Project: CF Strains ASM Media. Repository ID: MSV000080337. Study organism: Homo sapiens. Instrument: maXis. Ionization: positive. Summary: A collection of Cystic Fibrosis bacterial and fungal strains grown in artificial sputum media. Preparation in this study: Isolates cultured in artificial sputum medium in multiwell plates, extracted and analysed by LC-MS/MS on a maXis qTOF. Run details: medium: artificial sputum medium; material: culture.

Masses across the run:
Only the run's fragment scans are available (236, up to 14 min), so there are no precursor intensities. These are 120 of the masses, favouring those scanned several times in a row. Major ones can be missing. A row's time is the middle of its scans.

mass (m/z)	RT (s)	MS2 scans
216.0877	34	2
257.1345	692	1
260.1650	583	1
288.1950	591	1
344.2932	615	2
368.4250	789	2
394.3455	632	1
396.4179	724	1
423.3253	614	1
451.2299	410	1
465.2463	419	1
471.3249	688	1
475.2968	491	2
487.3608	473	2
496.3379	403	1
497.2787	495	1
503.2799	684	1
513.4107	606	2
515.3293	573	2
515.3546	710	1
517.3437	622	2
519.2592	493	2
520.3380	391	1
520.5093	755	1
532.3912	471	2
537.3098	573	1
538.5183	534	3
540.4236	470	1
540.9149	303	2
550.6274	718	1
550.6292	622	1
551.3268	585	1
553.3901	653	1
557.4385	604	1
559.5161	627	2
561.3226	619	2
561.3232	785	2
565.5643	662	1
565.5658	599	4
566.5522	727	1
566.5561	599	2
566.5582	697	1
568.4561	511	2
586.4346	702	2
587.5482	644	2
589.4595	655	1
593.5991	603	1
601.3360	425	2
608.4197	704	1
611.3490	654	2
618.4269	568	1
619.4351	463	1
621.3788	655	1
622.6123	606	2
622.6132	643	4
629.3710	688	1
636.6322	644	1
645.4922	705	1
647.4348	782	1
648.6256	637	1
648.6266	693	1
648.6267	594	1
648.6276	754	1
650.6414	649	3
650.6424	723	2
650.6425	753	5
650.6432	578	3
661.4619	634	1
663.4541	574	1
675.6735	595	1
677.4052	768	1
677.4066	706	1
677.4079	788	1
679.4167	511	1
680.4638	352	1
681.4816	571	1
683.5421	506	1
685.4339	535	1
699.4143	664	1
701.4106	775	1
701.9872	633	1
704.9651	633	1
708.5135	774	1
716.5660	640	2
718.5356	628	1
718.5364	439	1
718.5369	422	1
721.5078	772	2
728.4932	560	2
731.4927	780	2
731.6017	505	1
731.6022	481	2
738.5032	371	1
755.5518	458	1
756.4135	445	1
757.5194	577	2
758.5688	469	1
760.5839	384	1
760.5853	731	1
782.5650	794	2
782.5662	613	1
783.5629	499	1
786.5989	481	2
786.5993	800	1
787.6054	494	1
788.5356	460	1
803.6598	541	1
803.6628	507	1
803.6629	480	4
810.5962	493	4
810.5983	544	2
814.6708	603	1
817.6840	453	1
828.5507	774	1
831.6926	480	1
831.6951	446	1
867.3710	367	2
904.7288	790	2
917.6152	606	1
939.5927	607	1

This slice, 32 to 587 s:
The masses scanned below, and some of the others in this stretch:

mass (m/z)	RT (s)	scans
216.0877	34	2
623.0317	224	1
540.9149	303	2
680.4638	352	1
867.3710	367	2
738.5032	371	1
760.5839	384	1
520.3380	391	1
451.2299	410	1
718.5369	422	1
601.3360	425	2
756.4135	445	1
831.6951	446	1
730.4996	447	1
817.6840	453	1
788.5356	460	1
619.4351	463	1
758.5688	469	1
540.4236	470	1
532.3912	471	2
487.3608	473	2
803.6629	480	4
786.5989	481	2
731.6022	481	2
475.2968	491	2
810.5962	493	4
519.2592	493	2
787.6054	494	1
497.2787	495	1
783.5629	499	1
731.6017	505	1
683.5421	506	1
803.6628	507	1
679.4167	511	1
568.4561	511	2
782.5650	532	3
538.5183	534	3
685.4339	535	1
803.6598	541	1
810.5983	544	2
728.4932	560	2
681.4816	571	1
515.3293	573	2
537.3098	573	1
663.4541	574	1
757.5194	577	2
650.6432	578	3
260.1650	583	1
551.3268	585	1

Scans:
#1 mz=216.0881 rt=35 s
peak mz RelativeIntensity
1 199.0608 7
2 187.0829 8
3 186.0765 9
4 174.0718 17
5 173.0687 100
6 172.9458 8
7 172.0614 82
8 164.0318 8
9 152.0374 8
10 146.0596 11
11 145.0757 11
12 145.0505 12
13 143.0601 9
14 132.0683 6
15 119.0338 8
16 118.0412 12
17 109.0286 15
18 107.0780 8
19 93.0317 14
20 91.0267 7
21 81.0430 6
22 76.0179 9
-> Best ion formula, uncertain: C10H10N5O+.
Peak formulas, by exact mass:
  m/z 143.0601 C9H7N2+ (CH3N3O lost)
  m/z 145.0505 C7H5N4+ (C3H5NO lost)
  m/z 145.0757 C9H9N2+ (CHN3O lost)
  m/z 172.0614 C8H6N5+ (C2H4O lost)
  m/z 186.0765 C9H8N5+ (CH2O lost)
  m/z 199.0608 C10H7N4O+ (NH3 lost)
Possible structures for C10H9N5O [M+H]+ (probability):
  kinetin, c1coc(CNc2[nH]cnc3ncnc2-3)c1: 7%
  O=CCCc1cnc2c3[nH]cnc3ncn12 (in silico): 4%
  COc1ccn(-c2ncnc3nc[nH]c23)c1 (in silico): 3%
  not listed: 86%

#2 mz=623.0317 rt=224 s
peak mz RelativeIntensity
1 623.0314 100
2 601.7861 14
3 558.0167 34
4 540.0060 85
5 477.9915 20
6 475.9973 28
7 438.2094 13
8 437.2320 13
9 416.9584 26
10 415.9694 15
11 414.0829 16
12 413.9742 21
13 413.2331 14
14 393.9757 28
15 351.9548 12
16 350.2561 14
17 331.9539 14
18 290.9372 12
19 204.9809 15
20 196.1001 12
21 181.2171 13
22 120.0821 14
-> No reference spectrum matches. No confident formula. Small ions: 120.0821 C8H10N+. Commonly read as 120.0821 (phenylalanine immonium), though other structures fit.

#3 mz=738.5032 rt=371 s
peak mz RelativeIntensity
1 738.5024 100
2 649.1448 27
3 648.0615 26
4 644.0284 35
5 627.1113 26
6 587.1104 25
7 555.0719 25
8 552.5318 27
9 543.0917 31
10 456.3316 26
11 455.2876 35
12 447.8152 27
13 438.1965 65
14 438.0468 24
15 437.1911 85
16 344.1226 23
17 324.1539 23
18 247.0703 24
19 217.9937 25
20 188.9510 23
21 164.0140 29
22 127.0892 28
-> Best ion formula, uncertain: C41H73NO8P+. A better scan would help confirm this.

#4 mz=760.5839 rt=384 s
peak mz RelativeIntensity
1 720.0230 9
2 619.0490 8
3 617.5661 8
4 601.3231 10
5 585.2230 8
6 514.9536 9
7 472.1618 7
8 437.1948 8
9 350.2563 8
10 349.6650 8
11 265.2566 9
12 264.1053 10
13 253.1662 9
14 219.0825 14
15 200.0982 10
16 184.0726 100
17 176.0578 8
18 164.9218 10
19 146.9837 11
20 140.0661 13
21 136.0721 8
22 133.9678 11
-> Ion C42H83NO8P+, likely [M+H]+ of C42H82NO8P; structure open.
Peak formulas, by exact mass:
  m/z 146.9837 C4H4O4P+
  m/z 184.0726 C5H15NO4P+
  m/z 617.5661 C37H78O4P+ (C5H5NO4 lost)

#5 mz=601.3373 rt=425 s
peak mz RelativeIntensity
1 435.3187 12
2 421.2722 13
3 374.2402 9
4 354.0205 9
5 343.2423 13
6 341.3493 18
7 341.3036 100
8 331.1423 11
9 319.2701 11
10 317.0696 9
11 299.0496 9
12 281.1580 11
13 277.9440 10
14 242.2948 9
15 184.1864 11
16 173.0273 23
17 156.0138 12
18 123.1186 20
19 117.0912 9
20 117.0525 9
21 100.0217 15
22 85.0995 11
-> A weak lead: LPI 18:0, C27H53O12P, [M+H]+.
Peak formulas, by exact mass:
  m/z 117.0912 C6H13O2+
  m/z 281.1580 C12H25O7+
  m/z 341.3036 C21H41O3+
  m/z 343.2423 C19H36O3P+
  m/z 421.2722 C21H42O6P+ (C6H12O6 lost)

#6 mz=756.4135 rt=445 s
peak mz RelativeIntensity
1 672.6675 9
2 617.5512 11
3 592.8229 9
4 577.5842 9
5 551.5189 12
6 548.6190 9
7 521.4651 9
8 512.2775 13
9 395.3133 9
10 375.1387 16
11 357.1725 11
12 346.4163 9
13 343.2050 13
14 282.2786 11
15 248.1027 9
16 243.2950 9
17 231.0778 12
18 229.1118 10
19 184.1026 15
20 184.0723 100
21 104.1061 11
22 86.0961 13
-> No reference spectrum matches. No confident formula. Small ions: 104.1061 C5H14NO+, 86.0961 C5H12N+.

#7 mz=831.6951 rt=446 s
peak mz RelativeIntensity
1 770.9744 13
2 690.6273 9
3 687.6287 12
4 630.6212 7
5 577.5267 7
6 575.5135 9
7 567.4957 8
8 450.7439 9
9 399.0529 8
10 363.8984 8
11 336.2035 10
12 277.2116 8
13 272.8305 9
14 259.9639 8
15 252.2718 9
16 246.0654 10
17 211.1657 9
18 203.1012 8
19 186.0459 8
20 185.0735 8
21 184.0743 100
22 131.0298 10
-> Best ion formula, uncertain: C47H96N2O7P+.
Peak formulas, by exact mass:
  m/z 203.1012 C8H15N2O4+
  m/z 277.2116 C13H29N2O4+
  m/z 575.5135 C34H72O4P+
  m/z 577.5267 C36H69N2O3+
  m/z 630.6212 C42H80NO2+

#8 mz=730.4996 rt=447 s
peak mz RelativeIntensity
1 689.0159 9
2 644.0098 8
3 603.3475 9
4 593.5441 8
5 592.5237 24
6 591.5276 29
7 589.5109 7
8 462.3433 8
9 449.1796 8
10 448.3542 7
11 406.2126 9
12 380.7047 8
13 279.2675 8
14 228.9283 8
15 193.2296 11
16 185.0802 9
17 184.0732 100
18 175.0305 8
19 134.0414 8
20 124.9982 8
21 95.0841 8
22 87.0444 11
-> Likely the lipid PS 33:1 (C39H74NO10P, [M+H-H2O]+).
Peak formulas, by exact mass:
  m/z 87.0444 C4H7O2+
  m/z 184.0732 C5H15NO4P+
  m/z 185.0802 C9H13O4+
  m/z 279.2675 C19H35O+
  m/z 448.3542 C24H51NO4P+

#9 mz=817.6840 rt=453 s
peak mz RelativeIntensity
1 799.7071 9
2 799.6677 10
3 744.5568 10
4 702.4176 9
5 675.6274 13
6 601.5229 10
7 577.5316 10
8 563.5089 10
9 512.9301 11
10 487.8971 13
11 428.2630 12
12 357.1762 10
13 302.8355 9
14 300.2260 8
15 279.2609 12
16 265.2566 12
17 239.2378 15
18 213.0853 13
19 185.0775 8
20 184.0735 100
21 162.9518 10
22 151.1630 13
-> Likely the lipid PC O-38:2 (C46H90NO7P, [M+NH4]+). A better scan would help confirm this.
Peak formulas, by exact mass:
  m/z 184.0735 C5H15NO4P+
  m/z 213.0853 C9H13N2O4+
  m/z 239.2378 C16H31O+
  m/z 799.6677 C46H92N2O6P+ (H2O lost)

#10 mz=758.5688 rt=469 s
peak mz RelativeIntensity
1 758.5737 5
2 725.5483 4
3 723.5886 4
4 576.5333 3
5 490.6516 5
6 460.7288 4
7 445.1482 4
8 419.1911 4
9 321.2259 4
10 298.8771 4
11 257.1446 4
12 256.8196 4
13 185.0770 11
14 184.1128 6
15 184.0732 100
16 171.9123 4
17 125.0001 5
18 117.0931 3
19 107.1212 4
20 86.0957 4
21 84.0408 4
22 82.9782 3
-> Ion C42H81NO8P+, likely [M+H]+ of C42H80NO8P; structure open.
Peak formulas, by exact mass:
  m/z 86.0957 C5H12N+
  m/z 125.0001 C2H6O4P+
  m/z 184.0732 C5H15NO4P+
  m/z 184.1128 C13H14N+
  m/z 758.5737 precursor

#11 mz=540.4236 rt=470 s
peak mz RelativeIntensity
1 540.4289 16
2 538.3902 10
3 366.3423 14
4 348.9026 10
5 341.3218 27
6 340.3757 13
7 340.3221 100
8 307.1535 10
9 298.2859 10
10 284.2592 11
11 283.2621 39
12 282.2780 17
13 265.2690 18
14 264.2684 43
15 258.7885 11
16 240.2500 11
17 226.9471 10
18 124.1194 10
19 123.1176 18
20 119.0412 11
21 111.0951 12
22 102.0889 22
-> Best ion formula, uncertain: C31H58NO6+. A better scan would help confirm this.
Peak formulas, by exact mass:
  m/z 123.1176 C9H15+
  m/z 264.2684 C18H34N+
  m/z 282.2780 C18H36NO+
  m/z 283.2621 C18H35O2+
  m/z 284.2592 C17H34NO2+
  m/z 340.3221 C21H42NO2+
  m/z 540.4289 precursor

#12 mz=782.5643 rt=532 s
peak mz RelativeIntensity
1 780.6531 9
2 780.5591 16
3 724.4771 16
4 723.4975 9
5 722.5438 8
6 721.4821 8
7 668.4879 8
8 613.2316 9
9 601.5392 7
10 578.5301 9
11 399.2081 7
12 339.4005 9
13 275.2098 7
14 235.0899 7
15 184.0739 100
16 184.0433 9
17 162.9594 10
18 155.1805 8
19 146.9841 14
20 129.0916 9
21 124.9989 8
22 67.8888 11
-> Best ion formula, uncertain: C42H82NNaO8P+.
Peak formulas, by exact mass:
  m/z 129.0916 C7H13O2+
  m/z 146.9841 C4H4O4P+
  m/z 155.1805 C11H23+
  m/z 339.4005 C24H51+
  m/z 722.5438 C40H78NNaO6P+ (C2H4O2 lost)
  m/z 723.4975 C39H73NaO8P+ (C3H9N lost)

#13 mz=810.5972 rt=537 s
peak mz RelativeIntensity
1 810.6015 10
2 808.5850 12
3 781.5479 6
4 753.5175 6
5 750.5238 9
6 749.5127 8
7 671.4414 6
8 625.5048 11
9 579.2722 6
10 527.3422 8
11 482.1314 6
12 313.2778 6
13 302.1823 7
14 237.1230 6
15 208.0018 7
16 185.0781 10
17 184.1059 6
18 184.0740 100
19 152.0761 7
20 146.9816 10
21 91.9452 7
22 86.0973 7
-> Likely the lipid PC 38:4 (C46H84NO8P, [M+H]+).
Peak formulas, by exact mass:
  m/z 86.0973 C5H12N+
  m/z 184.0740 C5H15NO4P+
  m/z 810.6015 precursor

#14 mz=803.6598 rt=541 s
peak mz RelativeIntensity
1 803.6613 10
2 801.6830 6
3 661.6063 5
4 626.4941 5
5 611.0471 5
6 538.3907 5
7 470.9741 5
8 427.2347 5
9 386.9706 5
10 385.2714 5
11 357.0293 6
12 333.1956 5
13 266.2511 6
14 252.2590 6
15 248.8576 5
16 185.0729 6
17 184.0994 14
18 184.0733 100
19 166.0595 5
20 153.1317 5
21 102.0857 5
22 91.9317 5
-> Best ion formula, uncertain: C45H92N2O7P+. A better scan would help confirm this.
Peak formulas, by exact mass:
  m/z 184.0733 C5H15NO4P+
  m/z 538.3907 C27H57NO7P+
  m/z 803.6613 precursor

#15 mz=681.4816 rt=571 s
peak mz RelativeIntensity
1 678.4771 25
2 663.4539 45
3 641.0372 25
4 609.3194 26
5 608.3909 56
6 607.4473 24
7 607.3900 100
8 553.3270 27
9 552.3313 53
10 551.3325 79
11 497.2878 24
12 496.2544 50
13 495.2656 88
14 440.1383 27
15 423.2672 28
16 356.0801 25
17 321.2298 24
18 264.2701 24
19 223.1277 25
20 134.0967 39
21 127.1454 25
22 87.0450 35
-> Best ion formula, uncertain: C42H67NO4P+. The selected precursor is its M+1 isotope peak.

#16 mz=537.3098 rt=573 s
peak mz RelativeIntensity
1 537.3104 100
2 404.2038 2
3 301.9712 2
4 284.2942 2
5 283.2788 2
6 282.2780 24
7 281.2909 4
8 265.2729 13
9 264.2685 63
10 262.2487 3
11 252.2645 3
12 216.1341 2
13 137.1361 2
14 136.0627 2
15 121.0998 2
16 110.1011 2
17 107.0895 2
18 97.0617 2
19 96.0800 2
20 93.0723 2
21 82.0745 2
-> Best ion formula, uncertain: C33H42N2NaO3+. This ion alone may not settle the call.
Peak formulas, by exact mass:
  m/z 262.2487 C16H33NNa+
  m/z 537.3104 precursor

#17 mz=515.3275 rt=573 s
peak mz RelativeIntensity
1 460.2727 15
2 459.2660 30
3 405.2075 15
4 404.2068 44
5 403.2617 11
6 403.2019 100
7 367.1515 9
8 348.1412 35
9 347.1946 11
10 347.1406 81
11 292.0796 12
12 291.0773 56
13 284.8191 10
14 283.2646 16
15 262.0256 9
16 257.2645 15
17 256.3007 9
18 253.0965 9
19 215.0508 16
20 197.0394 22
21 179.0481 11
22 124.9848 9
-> Ion C31H48O4P+, likely [M+H]+ of C31H47O4P; structure open.
Peak formulas, by exact mass:
  m/z 291.0773 C15H16O4P+
  m/z 347.1406 C19H24O4P+ (C12H24 lost)
  m/z 403.2019 C23H32O4P+ (C8H16 lost)
  m/z 459.2660 C27H40O4P+ (C4H8 lost)
Possible structures for C31H47O4P [M+H]+ (probability):
  CC(=O)CP(=O)(Oc1ccc(C(C)(C)C)cc1C(C)(C)C)Oc1ccc(C(C)(C)C)cc1C(C)(C)C (in silico): 6%
  CC(C)(C)c1cc2c(c(C(C)(C)C)c1)OP(=O)(O)Oc1c(cc(C(C)(C)C)cc1C(C)(C)C)CCC2: 6%
  not listed: 88%

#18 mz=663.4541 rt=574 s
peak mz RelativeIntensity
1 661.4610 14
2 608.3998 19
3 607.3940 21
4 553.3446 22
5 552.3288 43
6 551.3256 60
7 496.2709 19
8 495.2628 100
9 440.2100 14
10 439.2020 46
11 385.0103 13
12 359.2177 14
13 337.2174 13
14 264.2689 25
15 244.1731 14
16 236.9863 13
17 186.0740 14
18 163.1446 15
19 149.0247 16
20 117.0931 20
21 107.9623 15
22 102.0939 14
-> [M+H]+ of C42H63O4P; a weak lead is Tris(2,4-di-tert-butylphenyl)phosphate, CC(C)(C)c1ccc(OP(=O)(Oc2ccc(C(C)(C)C)cc2C(C)(C)C)Oc2ccc(C(C)(C)C)cc2C(C)(C)C)c(C(C)(C)C)c1 or something close to it. Much of the strong signal is not assigned to this ion.

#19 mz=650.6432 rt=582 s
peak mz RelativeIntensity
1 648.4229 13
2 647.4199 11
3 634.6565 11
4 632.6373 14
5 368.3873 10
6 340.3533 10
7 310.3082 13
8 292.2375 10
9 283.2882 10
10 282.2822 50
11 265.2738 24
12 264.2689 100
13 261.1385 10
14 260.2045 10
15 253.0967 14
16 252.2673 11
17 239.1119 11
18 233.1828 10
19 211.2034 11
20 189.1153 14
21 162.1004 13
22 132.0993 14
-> ceramide; Cer 18:1;O2/24:0; C42H83NO3; [M+H]+.
Peak formulas, by exact mass:
  m/z 252.2673 C17H34N+
  m/z 264.2689 C18H34N+
  m/z 310.3082 C20H40NO+
  m/z 368.3873 C24H50NO+
  m/z 632.6373 C42H82NO2+ (H2O lost)

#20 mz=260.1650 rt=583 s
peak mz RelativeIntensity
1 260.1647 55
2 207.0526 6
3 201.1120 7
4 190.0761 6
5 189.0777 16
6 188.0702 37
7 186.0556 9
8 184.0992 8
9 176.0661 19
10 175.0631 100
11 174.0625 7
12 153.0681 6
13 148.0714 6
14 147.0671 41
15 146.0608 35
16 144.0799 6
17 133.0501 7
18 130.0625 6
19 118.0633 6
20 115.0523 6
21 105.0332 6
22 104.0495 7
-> [M+H]+ of C16H21NO2; a weak lead is 2-heptyl-3-hydroxy-4(1H)-Quinolone, CCCCCCCc1nc2ccccc2c(O)c1O or something close to it.
Peak formulas, by exact mass:
  m/z 104.0495 C7H6N+ (C9H16O2 lost)
  m/z 105.0332 C7H5O+ (C9H17NO lost)
  m/z 144.0799 C10H10N+ (C6H12O2 lost)
  m/z 146.0608 C9H8NO+ (C7H14O lost)
  m/z 188.0702 C11H10NO2+ (C5H12 lost)
  m/z 260.1647 precursor
Possible structures for C16H21NO2 [M+H]+ (probability):
  2-heptyl-3-hydroxy-4(1H)-Quinolone, CCCCCCCc1nc2ccccc2c(O)c1O: 36%
  not listed: 64%

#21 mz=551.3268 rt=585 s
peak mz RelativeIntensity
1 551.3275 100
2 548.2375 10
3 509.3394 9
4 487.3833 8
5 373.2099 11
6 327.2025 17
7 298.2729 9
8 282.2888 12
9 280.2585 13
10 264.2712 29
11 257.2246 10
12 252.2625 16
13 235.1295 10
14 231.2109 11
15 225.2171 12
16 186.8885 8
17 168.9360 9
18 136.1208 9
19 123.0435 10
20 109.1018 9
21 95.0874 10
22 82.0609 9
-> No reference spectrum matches. No confident formula. Small ions: 109.1018 C8H13+.

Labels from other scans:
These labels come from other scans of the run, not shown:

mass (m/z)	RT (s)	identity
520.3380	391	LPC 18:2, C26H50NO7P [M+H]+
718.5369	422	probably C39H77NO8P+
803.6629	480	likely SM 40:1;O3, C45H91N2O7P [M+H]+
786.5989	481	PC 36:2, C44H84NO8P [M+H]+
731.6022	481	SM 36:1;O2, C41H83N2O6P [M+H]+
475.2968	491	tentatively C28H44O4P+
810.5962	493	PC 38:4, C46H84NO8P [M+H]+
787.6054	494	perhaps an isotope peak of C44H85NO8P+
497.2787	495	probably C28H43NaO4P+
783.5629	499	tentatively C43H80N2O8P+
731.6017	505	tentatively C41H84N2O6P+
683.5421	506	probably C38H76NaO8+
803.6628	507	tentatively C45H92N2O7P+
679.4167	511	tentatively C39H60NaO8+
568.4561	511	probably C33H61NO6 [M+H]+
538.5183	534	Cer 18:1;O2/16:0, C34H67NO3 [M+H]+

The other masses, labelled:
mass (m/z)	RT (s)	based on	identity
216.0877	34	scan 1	tentatively C10H10N5O+
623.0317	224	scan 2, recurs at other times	unknown (perhaps background, or a peak's tail)
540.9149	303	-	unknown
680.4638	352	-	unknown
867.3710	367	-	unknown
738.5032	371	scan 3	tentatively C41H73NO8P+
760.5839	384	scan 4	probably C42H82NO8P [M+H]+
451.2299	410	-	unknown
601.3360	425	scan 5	tentatively LPI 18:0, C27H53O12P [M+H]+
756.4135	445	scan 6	unknown
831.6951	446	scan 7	tentatively C47H96N2O7P+
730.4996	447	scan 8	likely PS 33:1, C39H74NO10P [M+H-H2O]+
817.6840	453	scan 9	likely PC O-38:2, C46H90NO7P [M+NH4]+
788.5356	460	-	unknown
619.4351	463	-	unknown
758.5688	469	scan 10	probably C42H80NO8P [M+H]+
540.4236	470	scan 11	tentatively C31H58NO6+
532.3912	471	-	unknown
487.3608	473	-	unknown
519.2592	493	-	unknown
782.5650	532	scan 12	tentatively C42H82NNaO8P+
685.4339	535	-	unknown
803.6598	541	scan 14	tentatively C45H92N2O7P+
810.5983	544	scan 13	likely PC 38:4, C46H84NO8P [M+H]+
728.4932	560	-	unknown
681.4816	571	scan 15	perhaps an isotope peak of C42H67NO4P+
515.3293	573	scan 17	probably C31H47O4P [M+H]+
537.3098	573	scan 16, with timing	tentatively C33H42N2NaO3+, though it may just be [M+Na]+ of the molecule that gives 515.3293 (C31H47O4P)
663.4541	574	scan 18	tentatively Tris(2,4-di-tert-butylphenyl)phosphate or an isomer, C42H63O4P [M+H]+ (the spectrum may be mixed), usually a lab contaminant
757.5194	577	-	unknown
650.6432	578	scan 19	Cer 18:1;O2/24:0, C42H83NO3 [M+H]+
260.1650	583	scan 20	tentatively 2-heptyl-3-hydroxy-4(1H)-Quinolone or an isomer, C16H21NO2 [M+H]+
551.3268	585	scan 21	unknown